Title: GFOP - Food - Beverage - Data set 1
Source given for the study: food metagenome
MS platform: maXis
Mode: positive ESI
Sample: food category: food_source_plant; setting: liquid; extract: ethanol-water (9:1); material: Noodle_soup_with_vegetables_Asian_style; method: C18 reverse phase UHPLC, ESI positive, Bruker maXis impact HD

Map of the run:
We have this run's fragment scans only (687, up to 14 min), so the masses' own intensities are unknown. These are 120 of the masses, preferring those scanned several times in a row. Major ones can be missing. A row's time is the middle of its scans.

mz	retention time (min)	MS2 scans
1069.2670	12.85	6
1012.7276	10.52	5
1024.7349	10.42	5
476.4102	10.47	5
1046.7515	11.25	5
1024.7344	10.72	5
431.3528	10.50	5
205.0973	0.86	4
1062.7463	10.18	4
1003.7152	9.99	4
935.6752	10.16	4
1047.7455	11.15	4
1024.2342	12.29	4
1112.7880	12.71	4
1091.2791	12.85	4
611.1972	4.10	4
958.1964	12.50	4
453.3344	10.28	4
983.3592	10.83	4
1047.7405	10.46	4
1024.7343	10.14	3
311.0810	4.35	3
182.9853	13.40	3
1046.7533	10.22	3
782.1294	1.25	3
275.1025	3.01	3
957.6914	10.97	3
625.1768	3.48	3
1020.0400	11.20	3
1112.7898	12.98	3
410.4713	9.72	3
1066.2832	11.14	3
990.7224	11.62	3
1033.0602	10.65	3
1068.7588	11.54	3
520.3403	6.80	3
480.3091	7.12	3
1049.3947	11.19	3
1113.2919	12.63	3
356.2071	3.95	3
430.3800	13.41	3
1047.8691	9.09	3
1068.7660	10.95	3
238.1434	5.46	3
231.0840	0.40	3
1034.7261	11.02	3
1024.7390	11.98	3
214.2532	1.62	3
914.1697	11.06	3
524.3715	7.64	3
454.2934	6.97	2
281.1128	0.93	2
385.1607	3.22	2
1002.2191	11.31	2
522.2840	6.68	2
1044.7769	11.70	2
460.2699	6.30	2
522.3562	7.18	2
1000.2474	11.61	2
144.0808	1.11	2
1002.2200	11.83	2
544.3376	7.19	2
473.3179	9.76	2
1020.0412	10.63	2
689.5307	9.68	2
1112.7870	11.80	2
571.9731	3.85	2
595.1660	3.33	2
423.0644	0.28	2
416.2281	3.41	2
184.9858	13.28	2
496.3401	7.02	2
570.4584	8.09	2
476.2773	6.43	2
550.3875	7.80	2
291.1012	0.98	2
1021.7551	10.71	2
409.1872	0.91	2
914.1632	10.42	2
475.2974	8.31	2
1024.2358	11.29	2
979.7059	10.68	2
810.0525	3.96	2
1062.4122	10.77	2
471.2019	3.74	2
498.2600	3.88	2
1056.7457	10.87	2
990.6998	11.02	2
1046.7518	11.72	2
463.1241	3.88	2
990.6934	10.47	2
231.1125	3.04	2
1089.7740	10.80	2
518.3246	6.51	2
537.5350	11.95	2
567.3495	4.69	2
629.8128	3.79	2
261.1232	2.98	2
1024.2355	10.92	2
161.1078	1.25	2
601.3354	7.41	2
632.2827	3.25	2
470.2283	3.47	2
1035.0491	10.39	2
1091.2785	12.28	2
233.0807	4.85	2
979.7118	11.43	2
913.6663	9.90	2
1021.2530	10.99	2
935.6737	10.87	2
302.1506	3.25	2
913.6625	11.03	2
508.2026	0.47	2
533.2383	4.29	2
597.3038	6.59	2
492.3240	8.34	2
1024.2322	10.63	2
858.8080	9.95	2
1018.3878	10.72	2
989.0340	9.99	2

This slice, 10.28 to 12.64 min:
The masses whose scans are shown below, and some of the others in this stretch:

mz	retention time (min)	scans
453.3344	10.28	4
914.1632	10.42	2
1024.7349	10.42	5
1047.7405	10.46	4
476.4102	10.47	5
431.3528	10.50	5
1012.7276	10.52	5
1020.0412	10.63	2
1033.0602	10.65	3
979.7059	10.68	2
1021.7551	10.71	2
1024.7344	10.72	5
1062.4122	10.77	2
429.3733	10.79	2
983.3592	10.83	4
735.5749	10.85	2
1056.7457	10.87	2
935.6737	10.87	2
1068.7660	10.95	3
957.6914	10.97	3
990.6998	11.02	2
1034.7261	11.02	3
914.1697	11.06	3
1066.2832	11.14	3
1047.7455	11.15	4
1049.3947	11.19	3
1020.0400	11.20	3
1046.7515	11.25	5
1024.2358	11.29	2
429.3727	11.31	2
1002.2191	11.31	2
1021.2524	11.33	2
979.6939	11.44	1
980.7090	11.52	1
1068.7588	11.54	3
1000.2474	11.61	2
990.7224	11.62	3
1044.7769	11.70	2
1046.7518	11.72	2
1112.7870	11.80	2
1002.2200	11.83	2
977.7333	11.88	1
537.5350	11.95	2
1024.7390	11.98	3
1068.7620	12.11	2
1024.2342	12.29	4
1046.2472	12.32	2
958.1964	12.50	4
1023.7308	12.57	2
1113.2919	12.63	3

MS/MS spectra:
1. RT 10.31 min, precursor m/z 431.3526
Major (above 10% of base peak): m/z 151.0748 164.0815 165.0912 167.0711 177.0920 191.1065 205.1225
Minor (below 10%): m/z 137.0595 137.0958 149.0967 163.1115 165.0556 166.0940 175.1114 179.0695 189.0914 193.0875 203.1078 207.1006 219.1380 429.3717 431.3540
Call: Best ion formula, uncertain: C28H47O3+. A better scan would help confirm this.
Fragment ions: 431.3540: C28H47O3+ precursor; 219.1380: C14H19O2+; 205.1225: C13H17O2+; 203.1078: C13H15O2+; 191.1065: C12H15O2+; 189.0914: C12H13O2+; 177.0920: C11H13O2+; 175.1114: C12H15O+; 167.0711: C9H11O3+; 165.0912: C10H13O2+; 165.0556: C9H9O3+; 163.1115: C11H15O+; 151.0748: C9H11O2+; 149.0967: C10H13O+; 137.0958: C9H13O+; 137.0595: C8H9O2+
Structure candidates for C28H46O3 [M+H]+, most likely first: CC1=C(C)C2=C(CCC(C)(CCCC(C)CCCC(C)CCCC(C)C)O2)C(=O)C1=O 7%; CC(=CCC1=C(O)C(C)=C(C)C(=O)C1=O)CCCC(C)CCCC(C)CCCC(C)C 4%; Cc1c(O)cc2c(c1C)OC(C)(CCCC(C)CCCC(C)CCCC(C)C)CC2=O 3%; none of these 86%

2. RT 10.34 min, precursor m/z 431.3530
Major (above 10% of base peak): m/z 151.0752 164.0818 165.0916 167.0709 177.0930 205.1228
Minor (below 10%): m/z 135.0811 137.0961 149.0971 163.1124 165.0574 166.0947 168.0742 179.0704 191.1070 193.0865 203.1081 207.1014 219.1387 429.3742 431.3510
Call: Best ion formula, uncertain: C28H47O3+. A better scan would help confirm this.
Fragment ions: 431.3510: C28H47O3+ precursor; 219.1387: C14H19O2+; 207.1014: C12H15O3+; 205.1228: C13H17O2+; 203.1081: C13H15O2+; 193.0865: C11H13O3+; 191.1070: C12H15O2+; 179.0704: C10H11O3+; 167.0709: C9H11O3+; 165.0916: C10H13O2+; 163.1124: C11H15O+; 151.0752: C9H11O2+; 149.0971: C10H13O+; 137.0961: C9H13O+; 135.0811: C9H11O+
Structure candidates for C28H46O3 [M+H]+, most likely first: CC1=C(C)C2=C(CCC(C)(CCCC(C)CCCC(C)CCCC(C)C)O2)C(=O)C1=O 7%; CC(=CCC1=C(O)C(C)=C(C)C(=O)C1=O)CCCC(C)CCCC(C)CCCC(C)C 4%; Cc1c(O)cc2c(c1C)OC(C)(CCCC(C)CCCC(C)CCCC(C)C)CC2=O 3%; none of these 86%

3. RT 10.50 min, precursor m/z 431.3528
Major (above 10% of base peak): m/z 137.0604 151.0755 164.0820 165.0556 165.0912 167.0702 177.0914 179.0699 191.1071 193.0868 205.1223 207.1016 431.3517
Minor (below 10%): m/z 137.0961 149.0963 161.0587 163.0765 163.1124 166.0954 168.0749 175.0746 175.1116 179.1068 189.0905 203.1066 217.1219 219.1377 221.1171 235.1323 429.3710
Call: Best ion formula, uncertain: C28H47O3+. A better scan would help confirm this.
Fragment ions: 431.3517: C28H47O3+ precursor; 221.1171: C13H17O3+; 219.1377: C14H19O2+; 217.1219: C14H17O2+; 207.1016: C12H15O3+; 205.1223: C13H17O2+; 203.1066: C13H15O2+; 193.0868: C11H13O3+; 191.1071: C12H15O2+; 179.1068: C11H15O2+; 179.0699: C10H11O3+; 177.0914: C11H13O2+; 175.1116: C12H15O+; 167.0702: C9H11O3+; 165.0912: C10H13O2+; 165.0556: C9H9O3+; 163.1124: C11H15O+; 163.0765: C10H11O2+; 151.0755: C9H11O2+; 149.0963: C10H13O+; 137.0961: C9H13O+; 137.0604: C8H9O2+

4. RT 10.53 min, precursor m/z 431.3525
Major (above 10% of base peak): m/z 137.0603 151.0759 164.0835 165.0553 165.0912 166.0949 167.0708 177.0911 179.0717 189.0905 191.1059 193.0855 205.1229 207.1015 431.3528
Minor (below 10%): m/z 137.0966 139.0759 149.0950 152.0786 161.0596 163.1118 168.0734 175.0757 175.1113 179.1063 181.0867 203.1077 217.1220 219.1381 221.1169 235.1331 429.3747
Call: Best ion formula, uncertain: C28H47O3+.
Fragment ions: 431.3528: C28H47O3+ precursor; 235.1331: C14H19O3+ (C14H28 lost); 221.1169: C13H17O3+; 219.1381: C14H19O2+; 217.1220: C14H17O2+; 207.1015: C12H15O3+; 205.1229: C13H17O2+; 203.1077: C13H15O2+; 193.0855: C11H13O3+; 189.0905: C12H13O2+; 181.0867: C10H13O3+; 179.1063: C11H15O2+; 179.0717: C10H11O3+; 177.0911: C11H13O2+; 175.1113: C12H15O+; 175.0757: C11H11O2+; 167.0708: C9H11O3+; 165.0912: C10H13O2+; 165.0553: C9H9O3+; 164.0835: C10H12O2+•; 163.1118: C11H15O+; 161.0596: C10H9O2+; 151.0759: C9H11O2+; 139.0759: C8H11O2+; 137.0966: C9H13O+; 137.0603: C8H9O2+

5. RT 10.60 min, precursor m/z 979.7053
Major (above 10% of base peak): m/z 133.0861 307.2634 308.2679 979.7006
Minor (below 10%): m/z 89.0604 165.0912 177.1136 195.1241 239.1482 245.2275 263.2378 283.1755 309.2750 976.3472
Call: Fragments with one fitting formula: 133.0861 C6H13O3+, 89.0604 C4H9O2+. No formula scored well. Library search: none.

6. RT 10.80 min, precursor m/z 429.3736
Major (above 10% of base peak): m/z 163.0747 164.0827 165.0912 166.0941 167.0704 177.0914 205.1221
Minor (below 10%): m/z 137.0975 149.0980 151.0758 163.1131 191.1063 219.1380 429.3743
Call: Ion formula C29H49O2+; adduct and structure open. A better scan would help confirm this.
Fragment ions: 429.3743: C29H49O2+ precursor; 219.1380: C14H19O2+; 205.1221: C13H17O2+; 191.1063: C12H15O2+; 177.0914: C11H13O2+; 165.0912: C10H13O2+; 164.0827: C10H12O2+•; 163.1131: C11H15O+; 151.0758: C9H11O2+

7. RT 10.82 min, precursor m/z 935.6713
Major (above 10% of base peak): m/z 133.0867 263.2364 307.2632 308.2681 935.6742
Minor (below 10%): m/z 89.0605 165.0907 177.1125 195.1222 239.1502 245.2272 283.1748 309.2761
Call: Fragments with one fitting formula: 133.0867 C6H13O3+, 89.0605 C4H9O2+. No formula scored well. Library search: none.

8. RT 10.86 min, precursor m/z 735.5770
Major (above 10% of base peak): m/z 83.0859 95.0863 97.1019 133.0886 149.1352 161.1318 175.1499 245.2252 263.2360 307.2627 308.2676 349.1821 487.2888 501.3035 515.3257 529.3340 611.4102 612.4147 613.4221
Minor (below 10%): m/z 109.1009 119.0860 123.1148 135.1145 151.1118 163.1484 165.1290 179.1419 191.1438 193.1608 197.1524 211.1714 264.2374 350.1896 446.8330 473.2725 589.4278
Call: Fragments with one fitting formula: 163.1484 C12H19+, 119.0860 C9H11+, 109.1009 C8H13+, 97.1019 C7H13+, 95.0863 C7H11+, 83.0859 C6H11+. No formula scored well. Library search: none.

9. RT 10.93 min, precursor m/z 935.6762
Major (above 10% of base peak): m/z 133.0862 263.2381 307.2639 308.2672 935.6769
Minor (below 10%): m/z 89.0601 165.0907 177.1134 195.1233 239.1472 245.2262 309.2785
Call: Fragments with one fitting formula: 133.0862 C6H13O3+, 89.0601 C4H9O2+. No formula scored well. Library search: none.

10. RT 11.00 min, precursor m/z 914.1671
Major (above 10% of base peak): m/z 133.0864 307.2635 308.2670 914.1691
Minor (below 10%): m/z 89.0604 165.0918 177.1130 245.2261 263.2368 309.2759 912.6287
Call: Fragments with one fitting formula: 165.0918 C10H13O2+, 133.0864 C6H13O3+. No formula scored well. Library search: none.

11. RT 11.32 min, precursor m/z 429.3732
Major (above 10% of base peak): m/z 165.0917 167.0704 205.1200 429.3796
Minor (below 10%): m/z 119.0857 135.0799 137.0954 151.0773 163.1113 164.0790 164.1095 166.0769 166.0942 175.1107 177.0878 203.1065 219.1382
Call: Best ion formula, uncertain: C29H49O2+.
Fragment ions: 219.1382: C14H19O2+; 203.1065: C13H15O2+; 165.0917: C10H13O2+; 163.1113: C11H15O+; 135.0799: C9H11O+; 119.0857: C9H11+

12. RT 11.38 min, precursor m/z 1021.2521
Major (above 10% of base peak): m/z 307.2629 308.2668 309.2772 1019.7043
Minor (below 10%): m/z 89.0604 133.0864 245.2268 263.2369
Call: Fragments with one fitting formula: 133.0864 C6H13O3+, 89.0604 C4H9O2+. No formula scored well. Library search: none.

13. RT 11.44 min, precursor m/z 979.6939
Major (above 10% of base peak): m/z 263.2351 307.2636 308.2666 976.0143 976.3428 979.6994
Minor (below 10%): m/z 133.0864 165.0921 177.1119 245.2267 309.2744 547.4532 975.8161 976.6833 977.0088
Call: Fragments with one fitting formula: 165.0921 C10H13O2+, 133.0864 C6H13O3+. No formula scored well. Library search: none.

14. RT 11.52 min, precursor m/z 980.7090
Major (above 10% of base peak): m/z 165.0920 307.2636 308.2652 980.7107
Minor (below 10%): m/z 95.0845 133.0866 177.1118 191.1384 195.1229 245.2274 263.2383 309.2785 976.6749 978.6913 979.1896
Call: Fragments with one fitting formula: 165.0920 C10H13O2+, 133.0866 C6H13O3+. No formula scored well. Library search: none.

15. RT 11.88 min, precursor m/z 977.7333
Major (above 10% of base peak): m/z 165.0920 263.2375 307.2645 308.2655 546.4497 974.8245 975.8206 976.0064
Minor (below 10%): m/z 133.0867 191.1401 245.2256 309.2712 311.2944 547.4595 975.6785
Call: Fragments with one fitting formula: 165.0920 C10H13O2+, 133.0867 C6H13O3+. No formula scored well. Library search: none.

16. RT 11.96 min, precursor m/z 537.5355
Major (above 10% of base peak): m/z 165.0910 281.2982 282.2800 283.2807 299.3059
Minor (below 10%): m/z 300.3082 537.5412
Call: [M+H]+ of C34H68N2O2; a weak lead is N-[2-(hexadecanoylamino)ethyl]hexadecanamide, CCCCCCCCCCCCCCCC(=O)NCCNC(=O)CCCCCCCCCCCCCCC or something close to it. Likely class: Fatty Acyls.
Fragment ions: 537.5412: C34H69N2O2+ precursor; 299.3059: C18H39N2O+; 282.2800: C18H36NO+; 165.0910: C10H13O2+

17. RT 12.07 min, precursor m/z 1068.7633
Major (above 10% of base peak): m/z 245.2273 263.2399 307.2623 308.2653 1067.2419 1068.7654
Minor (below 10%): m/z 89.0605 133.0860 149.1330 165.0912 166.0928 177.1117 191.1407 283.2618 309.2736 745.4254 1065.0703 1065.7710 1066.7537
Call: Fragments with one fitting formula: 149.1330 C11H17+, 89.0605 C4H9O2+. No formula scored well. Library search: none.

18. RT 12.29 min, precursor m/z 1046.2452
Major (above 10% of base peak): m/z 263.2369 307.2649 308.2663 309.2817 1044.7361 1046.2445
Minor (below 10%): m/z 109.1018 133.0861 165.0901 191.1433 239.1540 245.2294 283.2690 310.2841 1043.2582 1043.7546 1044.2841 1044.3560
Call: Fragments with one fitting formula: 133.0861 C6H13O3+, 109.1018 C8H13+. No formula scored well. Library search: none.

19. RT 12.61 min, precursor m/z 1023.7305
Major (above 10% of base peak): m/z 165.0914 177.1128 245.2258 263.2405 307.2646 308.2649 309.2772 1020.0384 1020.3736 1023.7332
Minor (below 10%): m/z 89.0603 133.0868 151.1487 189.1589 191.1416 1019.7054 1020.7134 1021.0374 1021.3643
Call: Fragments with one fitting formula: 133.0868 C6H13O3+, 89.0603 C4H9O2+. No formula scored well. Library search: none.

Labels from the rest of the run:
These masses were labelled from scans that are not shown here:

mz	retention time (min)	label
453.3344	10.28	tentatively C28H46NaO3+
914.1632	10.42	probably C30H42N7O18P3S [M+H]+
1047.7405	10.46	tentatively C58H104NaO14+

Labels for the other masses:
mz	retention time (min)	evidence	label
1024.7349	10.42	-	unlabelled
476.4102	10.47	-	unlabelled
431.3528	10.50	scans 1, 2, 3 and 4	tentatively C28H47O3+
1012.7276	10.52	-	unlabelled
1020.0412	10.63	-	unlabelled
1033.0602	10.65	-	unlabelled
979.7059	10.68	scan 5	unlabelled
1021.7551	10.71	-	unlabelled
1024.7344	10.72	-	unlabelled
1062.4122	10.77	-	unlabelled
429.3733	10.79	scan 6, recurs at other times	probably C29H49O2+ (perhaps background, or a peak's tail)
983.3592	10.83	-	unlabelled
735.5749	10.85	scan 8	unlabelled
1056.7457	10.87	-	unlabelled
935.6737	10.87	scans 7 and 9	unlabelled
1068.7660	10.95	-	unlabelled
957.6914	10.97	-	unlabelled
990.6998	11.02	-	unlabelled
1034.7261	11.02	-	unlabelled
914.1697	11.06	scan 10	unlabelled
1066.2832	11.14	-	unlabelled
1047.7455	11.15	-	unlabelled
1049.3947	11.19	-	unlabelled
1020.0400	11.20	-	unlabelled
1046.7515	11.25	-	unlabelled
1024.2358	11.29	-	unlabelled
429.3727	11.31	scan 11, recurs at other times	tentatively C29H49O2+ (perhaps background, or a peak's tail)
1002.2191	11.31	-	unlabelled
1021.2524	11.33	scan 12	unlabelled
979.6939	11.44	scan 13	unlabelled
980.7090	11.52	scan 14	unlabelled
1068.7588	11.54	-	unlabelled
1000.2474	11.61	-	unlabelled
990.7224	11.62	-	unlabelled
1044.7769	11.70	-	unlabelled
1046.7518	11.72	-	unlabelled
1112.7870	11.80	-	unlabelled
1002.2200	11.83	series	probably a PEG-type polymer or detergent, in a series with steps of C2H4O
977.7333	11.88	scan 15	unlabelled
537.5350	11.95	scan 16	tentatively N-[2-(hexadecanoylamino)ethyl]hexadecanamide or an isomer, C34H68N2O2 [M+H]+, usually a lab contaminant
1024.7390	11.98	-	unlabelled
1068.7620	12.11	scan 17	unlabelled
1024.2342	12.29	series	probably a PEG-type polymer or detergent, in a series with steps of C2H4O
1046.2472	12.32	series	probably a PEG-type polymer or detergent, in a series with steps of C2H4O
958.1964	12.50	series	probably a PEG-type polymer or detergent, in a series with steps of C2H4O
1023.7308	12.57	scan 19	unlabelled
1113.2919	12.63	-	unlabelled